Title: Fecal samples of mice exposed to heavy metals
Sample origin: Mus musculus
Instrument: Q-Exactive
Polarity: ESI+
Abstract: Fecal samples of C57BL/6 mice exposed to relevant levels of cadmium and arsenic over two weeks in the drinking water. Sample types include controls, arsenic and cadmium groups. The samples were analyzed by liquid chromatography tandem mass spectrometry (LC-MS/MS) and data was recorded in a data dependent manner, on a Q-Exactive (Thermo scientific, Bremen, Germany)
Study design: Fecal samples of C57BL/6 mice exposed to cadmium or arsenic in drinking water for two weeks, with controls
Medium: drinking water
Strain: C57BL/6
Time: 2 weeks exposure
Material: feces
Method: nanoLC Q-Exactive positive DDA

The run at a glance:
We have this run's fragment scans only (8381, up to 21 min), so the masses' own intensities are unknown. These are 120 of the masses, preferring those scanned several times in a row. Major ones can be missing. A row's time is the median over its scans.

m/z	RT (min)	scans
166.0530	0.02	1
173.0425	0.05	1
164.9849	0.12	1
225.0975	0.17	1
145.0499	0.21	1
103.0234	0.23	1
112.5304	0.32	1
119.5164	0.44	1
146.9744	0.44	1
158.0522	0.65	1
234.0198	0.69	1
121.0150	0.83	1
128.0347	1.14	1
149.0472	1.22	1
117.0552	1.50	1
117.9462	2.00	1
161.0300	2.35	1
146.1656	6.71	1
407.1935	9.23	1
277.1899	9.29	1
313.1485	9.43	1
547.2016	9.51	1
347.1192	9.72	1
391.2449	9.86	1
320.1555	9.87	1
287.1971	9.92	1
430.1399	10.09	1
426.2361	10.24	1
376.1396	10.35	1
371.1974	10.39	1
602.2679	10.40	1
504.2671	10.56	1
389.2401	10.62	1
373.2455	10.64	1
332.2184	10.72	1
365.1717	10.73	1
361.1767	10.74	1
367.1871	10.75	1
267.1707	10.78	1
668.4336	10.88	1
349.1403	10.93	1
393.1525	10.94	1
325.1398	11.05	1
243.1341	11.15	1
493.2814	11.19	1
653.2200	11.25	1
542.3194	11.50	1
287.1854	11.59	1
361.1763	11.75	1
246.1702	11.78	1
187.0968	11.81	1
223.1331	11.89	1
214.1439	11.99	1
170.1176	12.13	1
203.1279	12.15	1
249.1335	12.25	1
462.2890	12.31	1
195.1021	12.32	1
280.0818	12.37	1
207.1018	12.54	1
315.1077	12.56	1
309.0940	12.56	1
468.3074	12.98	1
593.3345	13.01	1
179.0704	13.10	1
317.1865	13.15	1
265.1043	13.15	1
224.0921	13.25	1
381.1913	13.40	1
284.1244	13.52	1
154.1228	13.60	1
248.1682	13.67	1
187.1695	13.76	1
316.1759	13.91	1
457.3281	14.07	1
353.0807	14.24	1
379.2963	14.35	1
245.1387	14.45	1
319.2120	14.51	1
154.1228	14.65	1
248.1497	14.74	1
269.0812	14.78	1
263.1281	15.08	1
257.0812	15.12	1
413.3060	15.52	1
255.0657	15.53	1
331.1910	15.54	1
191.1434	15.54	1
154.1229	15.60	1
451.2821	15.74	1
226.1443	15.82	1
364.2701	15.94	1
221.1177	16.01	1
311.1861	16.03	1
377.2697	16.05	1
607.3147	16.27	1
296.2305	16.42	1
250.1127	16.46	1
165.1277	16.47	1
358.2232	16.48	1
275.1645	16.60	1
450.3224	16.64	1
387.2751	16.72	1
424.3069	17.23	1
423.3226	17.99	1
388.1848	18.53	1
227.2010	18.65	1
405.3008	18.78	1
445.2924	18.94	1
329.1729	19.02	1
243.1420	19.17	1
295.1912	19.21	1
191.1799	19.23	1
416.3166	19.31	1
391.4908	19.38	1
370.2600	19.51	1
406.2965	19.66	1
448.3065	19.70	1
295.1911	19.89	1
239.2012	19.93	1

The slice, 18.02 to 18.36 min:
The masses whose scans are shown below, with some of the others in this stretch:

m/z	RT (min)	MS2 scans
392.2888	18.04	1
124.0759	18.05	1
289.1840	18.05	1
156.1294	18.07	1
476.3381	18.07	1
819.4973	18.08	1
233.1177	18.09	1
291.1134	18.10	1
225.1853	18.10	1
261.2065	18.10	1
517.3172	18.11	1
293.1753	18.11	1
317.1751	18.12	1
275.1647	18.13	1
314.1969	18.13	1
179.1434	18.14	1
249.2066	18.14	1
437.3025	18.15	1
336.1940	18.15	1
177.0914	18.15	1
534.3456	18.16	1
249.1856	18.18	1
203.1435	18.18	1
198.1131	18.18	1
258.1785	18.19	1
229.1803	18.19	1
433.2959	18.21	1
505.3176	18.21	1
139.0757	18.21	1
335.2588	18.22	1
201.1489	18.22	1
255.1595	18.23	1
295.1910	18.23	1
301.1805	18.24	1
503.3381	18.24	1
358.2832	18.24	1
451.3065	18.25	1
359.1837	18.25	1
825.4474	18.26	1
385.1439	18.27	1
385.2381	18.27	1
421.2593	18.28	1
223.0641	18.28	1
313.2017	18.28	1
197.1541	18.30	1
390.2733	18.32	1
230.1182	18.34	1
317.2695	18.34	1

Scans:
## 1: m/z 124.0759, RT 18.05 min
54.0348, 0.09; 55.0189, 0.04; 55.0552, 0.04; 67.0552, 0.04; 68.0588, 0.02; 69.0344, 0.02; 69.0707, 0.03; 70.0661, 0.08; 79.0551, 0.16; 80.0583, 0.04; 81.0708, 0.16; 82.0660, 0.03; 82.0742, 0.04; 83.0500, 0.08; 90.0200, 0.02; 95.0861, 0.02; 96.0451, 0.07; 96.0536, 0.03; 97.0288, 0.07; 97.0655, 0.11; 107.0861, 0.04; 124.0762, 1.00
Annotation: The ion is C7H10NO+. (p = 0.99).
Annotated peaks: m/z 54.0348 C3H4N+ (C4H6O lost); m/z 55.0189 C3H3O+ (C4H7N lost); m/z 55.0552 C4H7+ (C3H3NO lost); m/z 67.0552 C5H7+ (C2H3NO lost); m/z 69.0344 C4H5O+ (C3H5N lost); m/z 69.0707 C5H9+ (C2HNO lost); m/z 70.0661 C4H8N+ (C3H2O lost); m/z 79.0551 C6H7+ (CH3NO lost); m/z 81.0708 C6H9+ (HNCO lost); m/z 82.0660 C5H8N+ (C2H2O lost); m/z 83.0500 C5H7O+ (C2H3N lost); m/z 96.0451 C5H6NO+ (C2H4 lost); m/z 97.0655 C6H9O+ (HCN lost); m/z 124.0762 C7H10NO+ (precursor)

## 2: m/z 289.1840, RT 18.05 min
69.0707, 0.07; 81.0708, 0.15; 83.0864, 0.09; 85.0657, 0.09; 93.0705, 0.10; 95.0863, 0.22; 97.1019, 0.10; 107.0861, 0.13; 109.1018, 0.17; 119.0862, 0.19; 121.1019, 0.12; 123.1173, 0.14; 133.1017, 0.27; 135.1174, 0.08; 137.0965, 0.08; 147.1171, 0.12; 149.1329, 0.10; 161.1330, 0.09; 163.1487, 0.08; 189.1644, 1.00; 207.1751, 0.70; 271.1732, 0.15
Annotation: Precursor loses H2O to 271.1732. Candidate ion formulas, none certain: C15H29O3S+, score 0.76. Under C15H29O3S+: fragment formulas: 271.1732 C15H27O2S+, 207.1751 C14H23O+, 189.1644 C14H21+, 163.1487 C12H19+, 161.1330 C12H17+, 149.1329 C11H17+, 147.1171 C11H15+, 137.0965 C9H13O+, 135.1174 C10H15+, 133.1017 C10H13+, 123.1173 C9H15+, 121.1019 C9H13+, 119.0862 C9H11+, 109.1018 C8H13+, 107.0861 C8H11+, 97.1019 C7H13+, 95.0863 C7H11+, 93.0705 C7H9+, 85.0657 C5H9O+, 83.0864 C6H11+, 81.0708 C6H9+, 69.0707 C5H9+. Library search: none.

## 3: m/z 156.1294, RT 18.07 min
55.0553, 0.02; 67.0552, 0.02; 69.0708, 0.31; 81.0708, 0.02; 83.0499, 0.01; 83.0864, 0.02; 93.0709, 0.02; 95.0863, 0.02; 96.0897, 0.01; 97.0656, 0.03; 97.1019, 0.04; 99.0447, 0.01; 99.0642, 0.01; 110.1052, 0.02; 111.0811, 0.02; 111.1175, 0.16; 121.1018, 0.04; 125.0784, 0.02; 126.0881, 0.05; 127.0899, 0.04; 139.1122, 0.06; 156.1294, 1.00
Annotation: Formula: undetermined. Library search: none.

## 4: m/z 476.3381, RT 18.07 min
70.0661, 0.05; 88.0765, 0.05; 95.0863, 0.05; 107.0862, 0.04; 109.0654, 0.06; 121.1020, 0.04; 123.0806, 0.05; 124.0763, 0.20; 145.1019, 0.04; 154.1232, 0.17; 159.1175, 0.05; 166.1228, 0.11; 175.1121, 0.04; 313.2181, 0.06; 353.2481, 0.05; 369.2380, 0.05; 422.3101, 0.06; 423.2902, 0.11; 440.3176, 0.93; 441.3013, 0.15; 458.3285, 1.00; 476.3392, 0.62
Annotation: The ion is C28H46NO5+. (p = 0.98).
Annotated peaks: m/z 70.0661 C4H8N+; m/z 88.0765 C4H10NO+; m/z 95.0863 C7H11+; m/z 109.0654 C7H9O+; m/z 121.1020 C9H13+; m/z 123.0806 C8H11O+; m/z 124.0763 C7H10NO+; m/z 145.1019 C11H13+; m/z 154.1232 C9H16NO+; m/z 159.1175 C12H15+; m/z 166.1228 C10H16NO+; m/z 175.1121 C12H15O+; m/z 313.2181 C21H29O2+; m/z 423.2902 C28H39O3+ (2 H2O + NH3 lost); m/z 440.3176 C28H42NO3+ (2 H2O lost); m/z 441.3013 C28H41O4+ (H2O + NH3 lost); m/z 458.3285 C28H44NO4+ (H2O lost); m/z 476.3392 C28H46NO5+ (precursor)

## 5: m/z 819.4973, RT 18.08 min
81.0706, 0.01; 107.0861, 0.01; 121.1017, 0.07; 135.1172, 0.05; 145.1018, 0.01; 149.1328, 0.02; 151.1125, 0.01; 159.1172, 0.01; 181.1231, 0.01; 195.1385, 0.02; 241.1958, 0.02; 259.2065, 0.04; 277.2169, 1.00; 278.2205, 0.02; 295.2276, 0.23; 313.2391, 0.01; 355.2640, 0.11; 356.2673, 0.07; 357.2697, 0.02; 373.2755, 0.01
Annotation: Fragments with one fitting formula: 135.1172 C10H15+, 121.1017 C9H13+. Formula: undetermined. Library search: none.

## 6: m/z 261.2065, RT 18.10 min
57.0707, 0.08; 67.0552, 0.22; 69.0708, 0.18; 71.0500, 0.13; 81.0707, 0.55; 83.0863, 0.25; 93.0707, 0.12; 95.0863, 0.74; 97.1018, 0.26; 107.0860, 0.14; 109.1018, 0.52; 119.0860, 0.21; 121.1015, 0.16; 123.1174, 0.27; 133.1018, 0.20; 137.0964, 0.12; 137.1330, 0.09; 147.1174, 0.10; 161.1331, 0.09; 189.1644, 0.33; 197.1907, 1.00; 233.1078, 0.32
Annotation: Ion C14H29O4+, likely [M+H]+ of C14H28O4; structure open. (p = 0.94).
Annotated peaks: m/z 57.0707 C4H9+; m/z 67.0552 C5H7+; m/z 69.0708 C5H9+; m/z 71.0500 C4H7O+; m/z 81.0707 C6H9+; m/z 83.0863 C6H11+; m/z 93.0707 C7H9+; m/z 95.0863 C7H11+; m/z 97.1018 C7H13+; m/z 107.0860 C8H11+; m/z 109.1018 C8H13+; m/z 119.0860 C9H11+; m/z 121.1015 C9H13+; m/z 123.1174 C9H15+; m/z 133.1018 C10H13+; m/z 137.0964 C9H13O+; m/z 137.1330 C10H17+; m/z 147.1174 C11H15+; m/z 161.1331 C12H17+; m/z 189.1644 C14H21+; m/z 197.1907 C13H25O+ (CH2O2 + H2O lost)

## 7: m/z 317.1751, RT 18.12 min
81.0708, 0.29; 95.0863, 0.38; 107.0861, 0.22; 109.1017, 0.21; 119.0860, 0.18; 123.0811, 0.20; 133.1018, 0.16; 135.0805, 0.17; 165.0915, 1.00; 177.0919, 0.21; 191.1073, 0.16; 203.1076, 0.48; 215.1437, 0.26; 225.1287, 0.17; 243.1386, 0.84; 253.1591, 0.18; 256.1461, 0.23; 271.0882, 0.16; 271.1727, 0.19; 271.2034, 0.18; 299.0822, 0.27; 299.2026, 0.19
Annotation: The ion is C19H25O4+. (p = 0.99).
Annotated peaks: m/z 81.0708 C6H9+; m/z 95.0863 C7H11+; m/z 107.0861 C8H11+; m/z 109.1017 C8H13+; m/z 119.0860 C9H11+; m/z 123.0811 C8H11O+; m/z 133.1018 C10H13+; m/z 135.0805 C9H11O+; m/z 165.0915 C10H13O2+; m/z 177.0919 C11H13O2+; m/z 191.1073 C12H15O2+; m/z 203.1076 C13H15O2+; m/z 215.1437 C15H19O+; m/z 225.1287 C16H17O+ (C3H8O3 lost); m/z 243.1386 C16H19O2+ (C3H6O2 lost); m/z 253.1591 C18H21O+ (CH2O2 + H2O lost)

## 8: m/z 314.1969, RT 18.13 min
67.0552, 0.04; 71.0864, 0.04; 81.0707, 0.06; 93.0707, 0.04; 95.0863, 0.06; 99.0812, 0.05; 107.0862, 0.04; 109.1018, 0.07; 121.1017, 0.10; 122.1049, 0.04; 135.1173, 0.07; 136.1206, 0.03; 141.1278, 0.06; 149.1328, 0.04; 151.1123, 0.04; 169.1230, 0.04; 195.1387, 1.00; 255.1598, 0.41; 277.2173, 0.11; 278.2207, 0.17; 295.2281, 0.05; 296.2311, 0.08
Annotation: Ion C16H28NO5+, likely [M+NH4]+ of C16H24O5; structure open. (p = 0.84).
Annotated peaks: m/z 81.0707 C6H9+; m/z 93.0707 C7H9+; m/z 95.0863 C7H11+; m/z 99.0812 C6H11O+; m/z 107.0862 C8H11+; m/z 109.1018 C8H13+; m/z 121.1017 C9H13+; m/z 135.1173 C10H15+; m/z 141.1278 C9H17O+; m/z 149.1328 C11H17+; m/z 195.1387 C12H19O2+; m/z 255.1598 C14H23O4+ (C2H5NO lost)

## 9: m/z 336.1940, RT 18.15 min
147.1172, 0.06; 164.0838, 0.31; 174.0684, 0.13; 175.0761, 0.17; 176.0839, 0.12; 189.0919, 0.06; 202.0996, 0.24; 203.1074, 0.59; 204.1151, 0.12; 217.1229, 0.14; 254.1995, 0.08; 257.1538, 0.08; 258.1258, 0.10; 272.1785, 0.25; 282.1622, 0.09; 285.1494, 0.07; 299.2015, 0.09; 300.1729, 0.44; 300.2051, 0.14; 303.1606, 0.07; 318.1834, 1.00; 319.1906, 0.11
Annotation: Likely calcium adduct ion: CaC13H32N2O5+. (p = 0.57)

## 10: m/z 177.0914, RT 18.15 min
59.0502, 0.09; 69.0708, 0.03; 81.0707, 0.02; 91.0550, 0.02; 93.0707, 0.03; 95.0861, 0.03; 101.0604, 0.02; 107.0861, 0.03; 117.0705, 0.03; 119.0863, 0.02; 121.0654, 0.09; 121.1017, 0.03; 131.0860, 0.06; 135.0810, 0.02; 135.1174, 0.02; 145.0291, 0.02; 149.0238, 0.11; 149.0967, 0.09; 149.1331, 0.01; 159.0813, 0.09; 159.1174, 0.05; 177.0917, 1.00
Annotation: The ion is C11H13O2+. (p = 1.00).
Annotated peaks: m/z 59.0502 C3H7O+; m/z 69.0708 C5H9+; m/z 81.0707 C6H9+ (C5H4O2 lost); m/z 91.0550 C7H7+ (C4H6O2 lost); m/z 93.0707 C7H9+ (C4H4O2 lost); m/z 95.0861 C7H11+ (C4H2O2 lost); m/z 101.0604 C5H9O2+ (C6H4 lost); m/z 107.0861 C8H11+ (C3H2O2 lost); m/z 117.0705 C9H9+ (C2H4O2 lost); m/z 119.0863 C9H11+ (C2H2O2 lost); m/z 121.0654 C8H9O+ (C3H4O lost); m/z 121.1017 C9H13+ (C2O2 lost); m/z 131.0860 C10H11+ (CH2O2 lost); m/z 135.0810 C9H11O+ (C2H2O lost); m/z 149.0967 C10H13O+ (CO lost); m/z 159.0813 C11H11O+ (H2O lost); m/z 177.0917 C11H13O2+ (precursor)

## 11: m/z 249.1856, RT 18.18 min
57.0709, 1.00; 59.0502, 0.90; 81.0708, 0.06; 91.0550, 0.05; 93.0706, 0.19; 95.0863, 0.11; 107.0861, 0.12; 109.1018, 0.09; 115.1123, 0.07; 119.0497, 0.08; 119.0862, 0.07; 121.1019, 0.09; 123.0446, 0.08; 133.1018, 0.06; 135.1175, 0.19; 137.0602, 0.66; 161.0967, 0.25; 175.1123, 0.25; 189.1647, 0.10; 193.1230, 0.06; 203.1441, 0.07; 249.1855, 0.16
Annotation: Ion C16H25O2+, likely [M+H]+ of C16H24O2; structure open. (p = 0.76).
Annotated peaks: m/z 57.0709 C4H9+; m/z 59.0502 C3H7O+; m/z 81.0708 C6H9+; m/z 91.0550 C7H7+; m/z 93.0706 C7H9+; m/z 95.0863 C7H11+; m/z 107.0861 C8H11+; m/z 109.1018 C8H13+; m/z 115.1123 C7H15O+; m/z 119.0497 C8H7O+; m/z 119.0862 C9H11+; m/z 121.1019 C9H13+; m/z 123.0446 C7H7O2+; m/z 133.1018 C10H13+; m/z 135.1175 C10H15+; m/z 137.0602 C8H9O2+; m/z 161.0967 C11H13O+ (C5H12O lost); m/z 175.1123 C12H15O+ (C4H10O lost); m/z 189.1647 C14H21+ (C2H4O2 lost); m/z 193.1230 C12H17O2+ (C4H8 lost); m/z 203.1441 C14H19O+ (C2H6O lost); m/z 249.1855 C16H25O2+ (precursor)

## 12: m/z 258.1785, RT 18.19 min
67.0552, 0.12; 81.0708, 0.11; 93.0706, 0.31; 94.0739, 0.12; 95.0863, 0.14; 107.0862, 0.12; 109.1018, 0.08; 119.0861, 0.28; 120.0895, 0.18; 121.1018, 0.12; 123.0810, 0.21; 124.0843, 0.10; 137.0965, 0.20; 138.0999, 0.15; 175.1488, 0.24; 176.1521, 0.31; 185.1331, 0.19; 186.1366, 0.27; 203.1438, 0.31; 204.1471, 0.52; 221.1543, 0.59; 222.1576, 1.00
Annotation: Precursor loses 2 H2O to 222.1576, 3 H2O to 204.1471. Formula: undetermined. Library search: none.

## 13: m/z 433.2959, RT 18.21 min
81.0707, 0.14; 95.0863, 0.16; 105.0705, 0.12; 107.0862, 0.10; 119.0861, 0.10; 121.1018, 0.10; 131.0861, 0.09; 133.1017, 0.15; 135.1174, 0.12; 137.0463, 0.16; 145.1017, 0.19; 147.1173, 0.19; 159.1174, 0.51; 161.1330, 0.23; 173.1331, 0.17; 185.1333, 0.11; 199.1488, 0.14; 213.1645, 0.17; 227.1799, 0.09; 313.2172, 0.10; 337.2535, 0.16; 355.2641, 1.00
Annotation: The ion is C26H41O5+. (p = 0.99). Class: Steroids and steroid derivatives.
Annotated peaks: m/z 81.0707 C6H9+; m/z 95.0863 C7H11+; m/z 105.0705 C8H9+; m/z 107.0862 C8H11+; m/z 119.0861 C9H11+; m/z 121.1018 C9H13+; m/z 131.0861 C10H11+; m/z 133.1017 C10H13+; m/z 135.1174 C10H15+; m/z 145.1017 C11H13+; m/z 147.1173 C11H15+; m/z 159.1174 C12H15+; m/z 161.1330 C12H17+; m/z 173.1331 C13H17+; m/z 185.1333 C14H17+; m/z 199.1488 C15H19+; m/z 213.1645 C16H21+; m/z 227.1799 C17H23+; m/z 313.2172 C21H29O2+; m/z 337.2535 C24H33O+; m/z 355.2641 C24H35O2+ (C2H6O3 lost)

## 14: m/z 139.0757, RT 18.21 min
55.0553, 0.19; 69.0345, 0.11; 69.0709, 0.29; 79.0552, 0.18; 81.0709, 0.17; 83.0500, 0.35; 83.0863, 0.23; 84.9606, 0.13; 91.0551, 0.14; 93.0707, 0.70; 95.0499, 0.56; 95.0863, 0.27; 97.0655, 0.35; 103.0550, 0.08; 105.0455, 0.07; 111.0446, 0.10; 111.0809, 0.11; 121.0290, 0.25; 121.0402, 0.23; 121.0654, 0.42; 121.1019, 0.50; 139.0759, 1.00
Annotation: Ion C8H11O2+, likely [M+H]+ of C8H10O2; structure open. (p = 0.96).
Annotated peaks: m/z 55.0553 C4H7+ (C4H4O2 lost); m/z 69.0345 C4H5O+ (C4H6O lost); m/z 69.0709 C5H9+ (C3H2O2 lost); m/z 79.0552 C6H7+ (C2H4O2 lost); m/z 81.0709 C6H9+ (C2H2O2 lost); m/z 83.0500 C5H7O+ (C3H4O lost); m/z 83.0863 C6H11+ (C2O2 lost); m/z 91.0551 C7H7+ (CH4O2 lost); m/z 93.0707 C7H9+ (CH2O2 lost); m/z 95.0499 C6H7O+ (C2H4O lost); m/z 95.0863 C7H11+ (CO2 lost); m/z 97.0655 C6H9O+ (C2H2O lost); m/z 103.0550 C8H7+ (2 H2O lost); m/z 111.0446 C6H7O2+ (C2H4 lost); m/z 111.0809 C7H11O+ (CO lost); m/z 121.0654 C8H9O+ (H2O lost); m/z 139.0759 C8H11O2+ (precursor)

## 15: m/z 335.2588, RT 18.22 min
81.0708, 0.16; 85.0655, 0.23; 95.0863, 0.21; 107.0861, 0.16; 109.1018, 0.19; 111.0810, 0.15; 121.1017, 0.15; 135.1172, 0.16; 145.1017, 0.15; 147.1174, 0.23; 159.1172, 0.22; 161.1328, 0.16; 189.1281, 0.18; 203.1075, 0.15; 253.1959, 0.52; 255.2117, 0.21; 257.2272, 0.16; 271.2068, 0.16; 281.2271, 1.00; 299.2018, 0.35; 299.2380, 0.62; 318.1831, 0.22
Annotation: The ion is C21H35O3+. (p = 1.00). Class: Steroids and steroid derivatives.
Annotated peaks: m/z 81.0708 C6H9+; m/z 85.0655 C5H9O+; m/z 95.0863 C7H11+; m/z 107.0861 C8H11+; m/z 109.1018 C8H13+; m/z 111.0810 C7H11O+; m/z 121.1017 C9H13+; m/z 135.1172 C10H15+; m/z 145.1017 C11H13+; m/z 147.1174 C11H15+; m/z 159.1172 C12H15+; m/z 161.1328 C12H17+; m/z 189.1281 C13H17O+; m/z 253.1959 C19H25+; m/z 255.2117 C19H27+; m/z 257.2272 C19H29+ (C2H6O3 lost); m/z 271.2068 C19H27O+; m/z 281.2271 C21H29+ (3 H2O lost); m/z 299.2380 C21H31O+ (2 H2O lost)

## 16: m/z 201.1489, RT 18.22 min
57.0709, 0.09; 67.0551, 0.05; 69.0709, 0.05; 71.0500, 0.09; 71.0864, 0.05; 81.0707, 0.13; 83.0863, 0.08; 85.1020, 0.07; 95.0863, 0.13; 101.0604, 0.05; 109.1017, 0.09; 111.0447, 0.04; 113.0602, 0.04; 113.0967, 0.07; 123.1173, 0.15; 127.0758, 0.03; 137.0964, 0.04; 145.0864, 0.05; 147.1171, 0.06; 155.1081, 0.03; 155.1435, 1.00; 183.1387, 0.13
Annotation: Ion C11H21O3+, likely [M+H]+ of C11H20O3; structure open. (p = 0.98).
Annotated peaks: m/z 57.0709 C4H9+; m/z 67.0551 C5H7+; m/z 69.0709 C5H9+; m/z 71.0500 C4H7O+; m/z 71.0864 C5H11+; m/z 81.0707 C6H9+; m/z 83.0863 C6H11+; m/z 85.1020 C6H13+; m/z 95.0863 C7H11+; m/z 101.0604 C5H9O2+; m/z 109.1017 C8H13+ (C3H8O3 lost); m/z 113.0967 C7H13O+ (C4H8O2 lost); m/z 123.1173 C9H15+ (C2H6O3 lost); m/z 137.0964 C9H13O+; m/z 145.0864 C7H13O3+ (C4H8 lost); m/z 147.1171 C11H15+ (3 H2O lost); m/z 155.1435 C10H19O+ (CH2O2 lost); m/z 183.1387 C11H19O2+ (H2O lost)
Chance of each structure for C11H20O3 [M+H]+: 4-heptanoyl butyric acid, CCCCCCC(=O)CCCC(=O)O, p=0.22; other, p=0.78

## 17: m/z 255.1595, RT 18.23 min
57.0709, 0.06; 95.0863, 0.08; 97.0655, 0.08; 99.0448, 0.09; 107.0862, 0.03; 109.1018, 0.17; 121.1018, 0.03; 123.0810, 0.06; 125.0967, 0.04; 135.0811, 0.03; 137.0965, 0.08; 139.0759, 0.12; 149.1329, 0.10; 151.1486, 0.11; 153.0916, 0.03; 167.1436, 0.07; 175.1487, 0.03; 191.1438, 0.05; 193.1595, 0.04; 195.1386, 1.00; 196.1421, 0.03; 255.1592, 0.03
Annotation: The ion is C14H23O4+. (p = 0.99).
Annotated peaks: m/z 57.0709 C4H9+; m/z 95.0863 C7H11+; m/z 97.0655 C6H9O+; m/z 99.0448 C5H7O2+; m/z 109.1018 C8H13+; m/z 123.0810 C8H11O+; m/z 137.0965 C9H13O+; m/z 139.0759 C8H11O2+; m/z 149.1329 C11H17+; m/z 151.1486 C11H19+; m/z 167.1436 C11H19O+ (C3H4O3 lost); m/z 191.1438 C13H19O+ (CH2O2 + H2O lost); m/z 193.1595 C13H21O+ (CH2O3 lost); m/z 195.1386 C12H19O2+ (C2H4O2 lost); m/z 255.1592 C14H23O4+ (precursor)

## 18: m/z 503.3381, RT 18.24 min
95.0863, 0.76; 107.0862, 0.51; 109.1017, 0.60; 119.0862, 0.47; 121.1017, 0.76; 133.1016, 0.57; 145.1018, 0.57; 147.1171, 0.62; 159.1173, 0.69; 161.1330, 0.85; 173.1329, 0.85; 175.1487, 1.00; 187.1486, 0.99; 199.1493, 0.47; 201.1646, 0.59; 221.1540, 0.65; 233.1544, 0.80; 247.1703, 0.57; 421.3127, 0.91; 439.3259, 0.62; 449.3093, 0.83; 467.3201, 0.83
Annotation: Likely ilexgeninA, CC1CCC2(C(=O)O)CCC3(C)C(=CCC4C5(C)CCC(O)C(C)(C(=O)O)C5CCC43C)C2C1(C)O or a close isomer (C30H46O6, [M+H]+). (p = 0.73). Class: Prenol lipids.
Annotated peaks: m/z 95.0863 C7H11+; m/z 107.0862 C8H11+; m/z 109.1017 C8H13+; m/z 119.0862 C9H11+; m/z 121.1017 C9H13+; m/z 133.1016 C10H13+; m/z 145.1018 C11H13+; m/z 147.1171 C11H15+; m/z 159.1173 C12H15+; m/z 161.1330 C12H17+; m/z 173.1329 C13H17+; m/z 175.1487 C13H19+; m/z 187.1486 C14H19+; m/z 199.1493 C15H19+; m/z 201.1646 C15H21+; m/z 221.1540 C14H21O2+; m/z 233.1544 C15H21O2+; m/z 247.1703 C16H23O2+; m/z 421.3127 C29H41O2+; m/z 449.3093 C30H41O3+ (3 H2O lost); m/z 467.3201 C30H43O4+ (2 H2O lost)
Chance of each structure for C30H46O6 [M+H]+: ilexgeninA, CC1CCC2(C(=O)O)CCC3(C)C(=CCC4C5(C)CCC(O)C(C)(C(=O)O)C5CCC43C)C2C1(C)O, p=0.06; 16-Hydroxygypsogenic acid, CC1(C)CCC2(C(=O)O)C(O)CC3(C)C(=CCC4C5(C)CCC(O)C(C)(C(=O)O)C5CCC43C)C2C1, p=0.05; other, p=0.89

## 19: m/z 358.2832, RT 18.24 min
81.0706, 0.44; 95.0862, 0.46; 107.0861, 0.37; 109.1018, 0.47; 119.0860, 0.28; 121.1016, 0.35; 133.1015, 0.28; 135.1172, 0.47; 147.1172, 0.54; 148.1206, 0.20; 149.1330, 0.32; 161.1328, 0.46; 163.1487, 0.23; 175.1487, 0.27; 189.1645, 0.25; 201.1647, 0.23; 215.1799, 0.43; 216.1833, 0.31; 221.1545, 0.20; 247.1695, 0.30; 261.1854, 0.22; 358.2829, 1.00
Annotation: Fragments with one fitting formula: 163.1487 C12H19+, 161.1328 C12H17+, 149.1330 C11H17+, 147.1172 C11H15+, 135.1172 C10H15+, 133.1015 C10H13+, 121.1016 C9H13+, 119.0860 C9H11+, 109.1018 C8H13+, 107.0861 C8H11+, 95.0862 C7H11+, 81.0706 C6H9+. Formula: undetermined. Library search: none.

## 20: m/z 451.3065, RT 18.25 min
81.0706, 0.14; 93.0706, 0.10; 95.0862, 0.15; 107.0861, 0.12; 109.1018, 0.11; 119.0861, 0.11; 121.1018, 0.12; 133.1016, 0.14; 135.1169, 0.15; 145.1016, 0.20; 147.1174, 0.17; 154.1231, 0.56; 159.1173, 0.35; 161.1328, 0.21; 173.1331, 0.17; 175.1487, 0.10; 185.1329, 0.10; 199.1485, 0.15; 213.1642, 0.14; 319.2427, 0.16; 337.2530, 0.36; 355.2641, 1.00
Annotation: Ion C26H43O6+, likely [M+H]+ of C26H42O6; structure open. (p = 0.95). Class: Steroids and steroid derivatives.
Annotated peaks: m/z 81.0706 C6H9+; m/z 93.0706 C7H9+; m/z 95.0862 C7H11+; m/z 107.0861 C8H11+; m/z 109.1018 C8H13+; m/z 119.0861 C9H11+; m/z 121.1018 C9H13+; m/z 133.1016 C10H13+; m/z 135.1169 C10H15+; m/z 145.1016 C11H13+; m/z 147.1174 C11H15+; m/z 159.1173 C12H15+; m/z 161.1328 C12H17+; m/z 173.1331 C13H17+; m/z 175.1487 C13H19+; m/z 185.1329 C14H17+; m/z 199.1485 C15H19+; m/z 213.1642 C16H21+; m/z 319.2427 C24H31+; m/z 355.2641 C24H35O2+

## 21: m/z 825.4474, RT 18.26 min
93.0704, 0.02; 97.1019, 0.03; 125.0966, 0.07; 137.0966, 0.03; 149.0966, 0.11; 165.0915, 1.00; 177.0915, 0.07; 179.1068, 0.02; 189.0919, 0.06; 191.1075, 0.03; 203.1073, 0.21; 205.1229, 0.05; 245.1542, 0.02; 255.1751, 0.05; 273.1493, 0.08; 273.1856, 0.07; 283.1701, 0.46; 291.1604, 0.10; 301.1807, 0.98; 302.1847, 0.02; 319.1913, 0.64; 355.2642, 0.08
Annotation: Fragments with one fitting formula: 149.0966 C10H13O+, 125.0966 C8H13O+. Formula: undetermined. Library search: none.

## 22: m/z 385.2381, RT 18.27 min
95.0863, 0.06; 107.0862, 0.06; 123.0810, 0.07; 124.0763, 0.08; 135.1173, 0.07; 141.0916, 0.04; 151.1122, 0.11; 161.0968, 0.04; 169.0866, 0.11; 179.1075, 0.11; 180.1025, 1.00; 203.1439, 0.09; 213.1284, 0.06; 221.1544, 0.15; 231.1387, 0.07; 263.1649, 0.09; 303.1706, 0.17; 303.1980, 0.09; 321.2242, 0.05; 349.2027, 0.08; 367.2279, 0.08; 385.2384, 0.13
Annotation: The ion is C24H33O4+. Much of the strong signal is not assigned to this ion.

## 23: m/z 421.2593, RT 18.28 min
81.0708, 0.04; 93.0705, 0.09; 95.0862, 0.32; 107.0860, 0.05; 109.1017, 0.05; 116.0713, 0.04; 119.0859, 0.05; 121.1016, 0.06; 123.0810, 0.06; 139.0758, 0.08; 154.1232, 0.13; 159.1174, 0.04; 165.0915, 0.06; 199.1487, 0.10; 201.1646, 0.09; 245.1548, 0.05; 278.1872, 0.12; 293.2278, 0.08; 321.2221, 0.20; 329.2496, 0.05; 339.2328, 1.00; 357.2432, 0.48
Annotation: Ion C24H37O6+, likely [M+H]+ of C24H36O6; structure open. (p = 0.87). Class: Steroids and steroid derivatives.
Annotated peaks: m/z 81.0708 C6H9+; m/z 93.0705 C7H9+; m/z 95.0862 C7H11+; m/z 107.0860 C8H11+; m/z 109.1017 C8H13+; m/z 119.0859 C9H11+; m/z 121.1016 C9H13+; m/z 123.0810 C8H11O+; m/z 139.0758 C8H11O2+; m/z 159.1174 C12H15+; m/z 165.0915 C10H13O2+; m/z 199.1487 C15H19+; m/z 201.1646 C15H21+; m/z 245.1548 C16H21O2+; m/z 293.2278 C22H29+; m/z 321.2221 C23H29O+; m/z 329.2496 C22H33O2+ (C2H4O4 lost); m/z 339.2328 C23H31O2+; m/z 357.2432 C23H33O3+ (CH2O2 + H2O lost)

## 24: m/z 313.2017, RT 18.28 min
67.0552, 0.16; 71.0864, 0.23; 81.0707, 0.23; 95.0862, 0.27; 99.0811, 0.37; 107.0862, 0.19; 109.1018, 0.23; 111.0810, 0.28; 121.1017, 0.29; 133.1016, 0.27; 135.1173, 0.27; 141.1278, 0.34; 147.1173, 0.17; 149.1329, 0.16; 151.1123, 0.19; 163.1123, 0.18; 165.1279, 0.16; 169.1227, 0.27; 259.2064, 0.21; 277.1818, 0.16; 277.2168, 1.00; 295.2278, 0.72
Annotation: Ion C17H29O5+, likely [M+H]+ of C17H28O5; structure open. (p = 0.76).
Annotated peaks: m/z 67.0552 C5H7+; m/z 71.0864 C5H11+; m/z 81.0707 C6H9+; m/z 95.0862 C7H11+; m/z 99.0811 C6H11O+; m/z 107.0862 C8H11+; m/z 109.1018 C8H13+; m/z 111.0810 C7H11O+; m/z 121.1017 C9H13+; m/z 133.1016 C10H13+; m/z 135.1173 C10H15+; m/z 141.1278 C9H17O+; m/z 147.1173 C11H15+; m/z 149.1329 C11H17+; m/z 151.1123 C10H15O+; m/z 163.1123 C11H15O+; m/z 165.1279 C11H17O+; m/z 169.1227 C10H17O2+; m/z 277.1818 C17H25O3+ (2 H2O lost)

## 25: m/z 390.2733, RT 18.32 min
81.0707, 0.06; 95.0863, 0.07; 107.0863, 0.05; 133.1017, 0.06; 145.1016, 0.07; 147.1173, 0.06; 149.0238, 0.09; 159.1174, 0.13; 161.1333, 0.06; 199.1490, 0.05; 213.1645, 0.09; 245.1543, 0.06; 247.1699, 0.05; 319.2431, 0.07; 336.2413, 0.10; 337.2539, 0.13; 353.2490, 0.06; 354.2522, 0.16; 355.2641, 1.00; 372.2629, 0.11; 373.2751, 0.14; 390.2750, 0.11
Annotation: The ion is C24H37O4+. The selected precursor is its M+1 isotope peak.

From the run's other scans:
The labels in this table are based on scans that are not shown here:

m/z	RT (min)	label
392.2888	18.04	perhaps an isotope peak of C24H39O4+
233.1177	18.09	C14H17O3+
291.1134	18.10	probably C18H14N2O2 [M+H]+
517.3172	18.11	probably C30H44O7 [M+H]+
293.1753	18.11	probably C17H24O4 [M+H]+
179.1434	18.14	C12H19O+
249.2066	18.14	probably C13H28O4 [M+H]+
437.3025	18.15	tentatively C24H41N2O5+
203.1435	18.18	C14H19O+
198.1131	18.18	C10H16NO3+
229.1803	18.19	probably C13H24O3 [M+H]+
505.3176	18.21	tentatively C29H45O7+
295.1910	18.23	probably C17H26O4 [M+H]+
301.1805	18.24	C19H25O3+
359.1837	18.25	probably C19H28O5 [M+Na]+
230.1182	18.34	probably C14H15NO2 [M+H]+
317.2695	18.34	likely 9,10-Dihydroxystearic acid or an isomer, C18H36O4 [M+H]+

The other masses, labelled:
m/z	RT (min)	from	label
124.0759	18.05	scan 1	C7H10NO+
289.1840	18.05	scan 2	unknown
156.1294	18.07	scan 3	unknown
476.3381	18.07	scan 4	C28H46NO5+
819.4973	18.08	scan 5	unknown
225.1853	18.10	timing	probably [M+H-2H2O]+ of the molecule that gives 261.2065 (C14H28O4)
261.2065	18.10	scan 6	probably C14H28O4 [M+H]+
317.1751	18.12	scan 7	C19H25O4+
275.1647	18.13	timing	probably [M+H-H2O]+ of the molecule that gives 293.1753 (C17H24O4)
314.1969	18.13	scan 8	probably C16H24O5 [M+NH4]+
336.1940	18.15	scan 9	probably a calcium adduct ion
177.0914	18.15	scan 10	C11H13O2+
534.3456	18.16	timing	probably [M+NH4]+ of the molecule that gives 517.3172 (C30H44O7)
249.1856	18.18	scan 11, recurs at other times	probably C16H24O2 [M+H]+ (perhaps background, or a peak's tail)
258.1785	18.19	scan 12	unknown
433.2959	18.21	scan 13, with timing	probably [M+H-H2O]+ of the molecule that gives 451.3065 (C26H42O6)
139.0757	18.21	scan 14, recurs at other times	probably C8H10O2 [M+H]+ (perhaps background, or a peak's tail)
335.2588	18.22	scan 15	C21H35O3+
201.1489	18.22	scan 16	probably C11H20O3 [M+H]+
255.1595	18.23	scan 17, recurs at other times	C14H23O4+ (perhaps background, or a peak's tail)
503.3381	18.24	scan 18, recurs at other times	likely ilexgeninA or an isomer, C30H46O6 [M+H]+ (perhaps background, or a peak's tail)
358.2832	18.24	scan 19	unknown
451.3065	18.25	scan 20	probably C26H42O6 [M+H]+
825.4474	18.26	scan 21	unknown
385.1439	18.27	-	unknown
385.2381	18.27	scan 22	probably C24H33O4+ (the spectrum may be mixed)
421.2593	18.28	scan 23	probably C24H36O6 [M+H]+
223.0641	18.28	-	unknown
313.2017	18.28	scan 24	probably C17H28O5 [M+H]+
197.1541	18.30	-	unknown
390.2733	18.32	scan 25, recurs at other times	perhaps an isotope peak of C24H37O4+ (perhaps background, or a peak's tail)

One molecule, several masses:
- At 18.10 min, 2 masses probably come from one molecule, C14H28O4: 261.2065 [M+H]+ and 225.1853 [M+H-2H2O]+.
- At 18.11 min, 2 masses probably come from one molecule, C30H44O7: 517.3172 [M+H]+ and 534.3456 [M+NH4]+.
- At 18.11 min, 2 masses probably come from one molecule, C17H24O4: 293.1753 [M+H]+ and 275.1647 [M+H-H2O]+.
- At 18.25 min, 2 masses probably come from one molecule, C26H42O6: 451.3065 [M+H]+ and 433.2959 [M+H-H2O]+.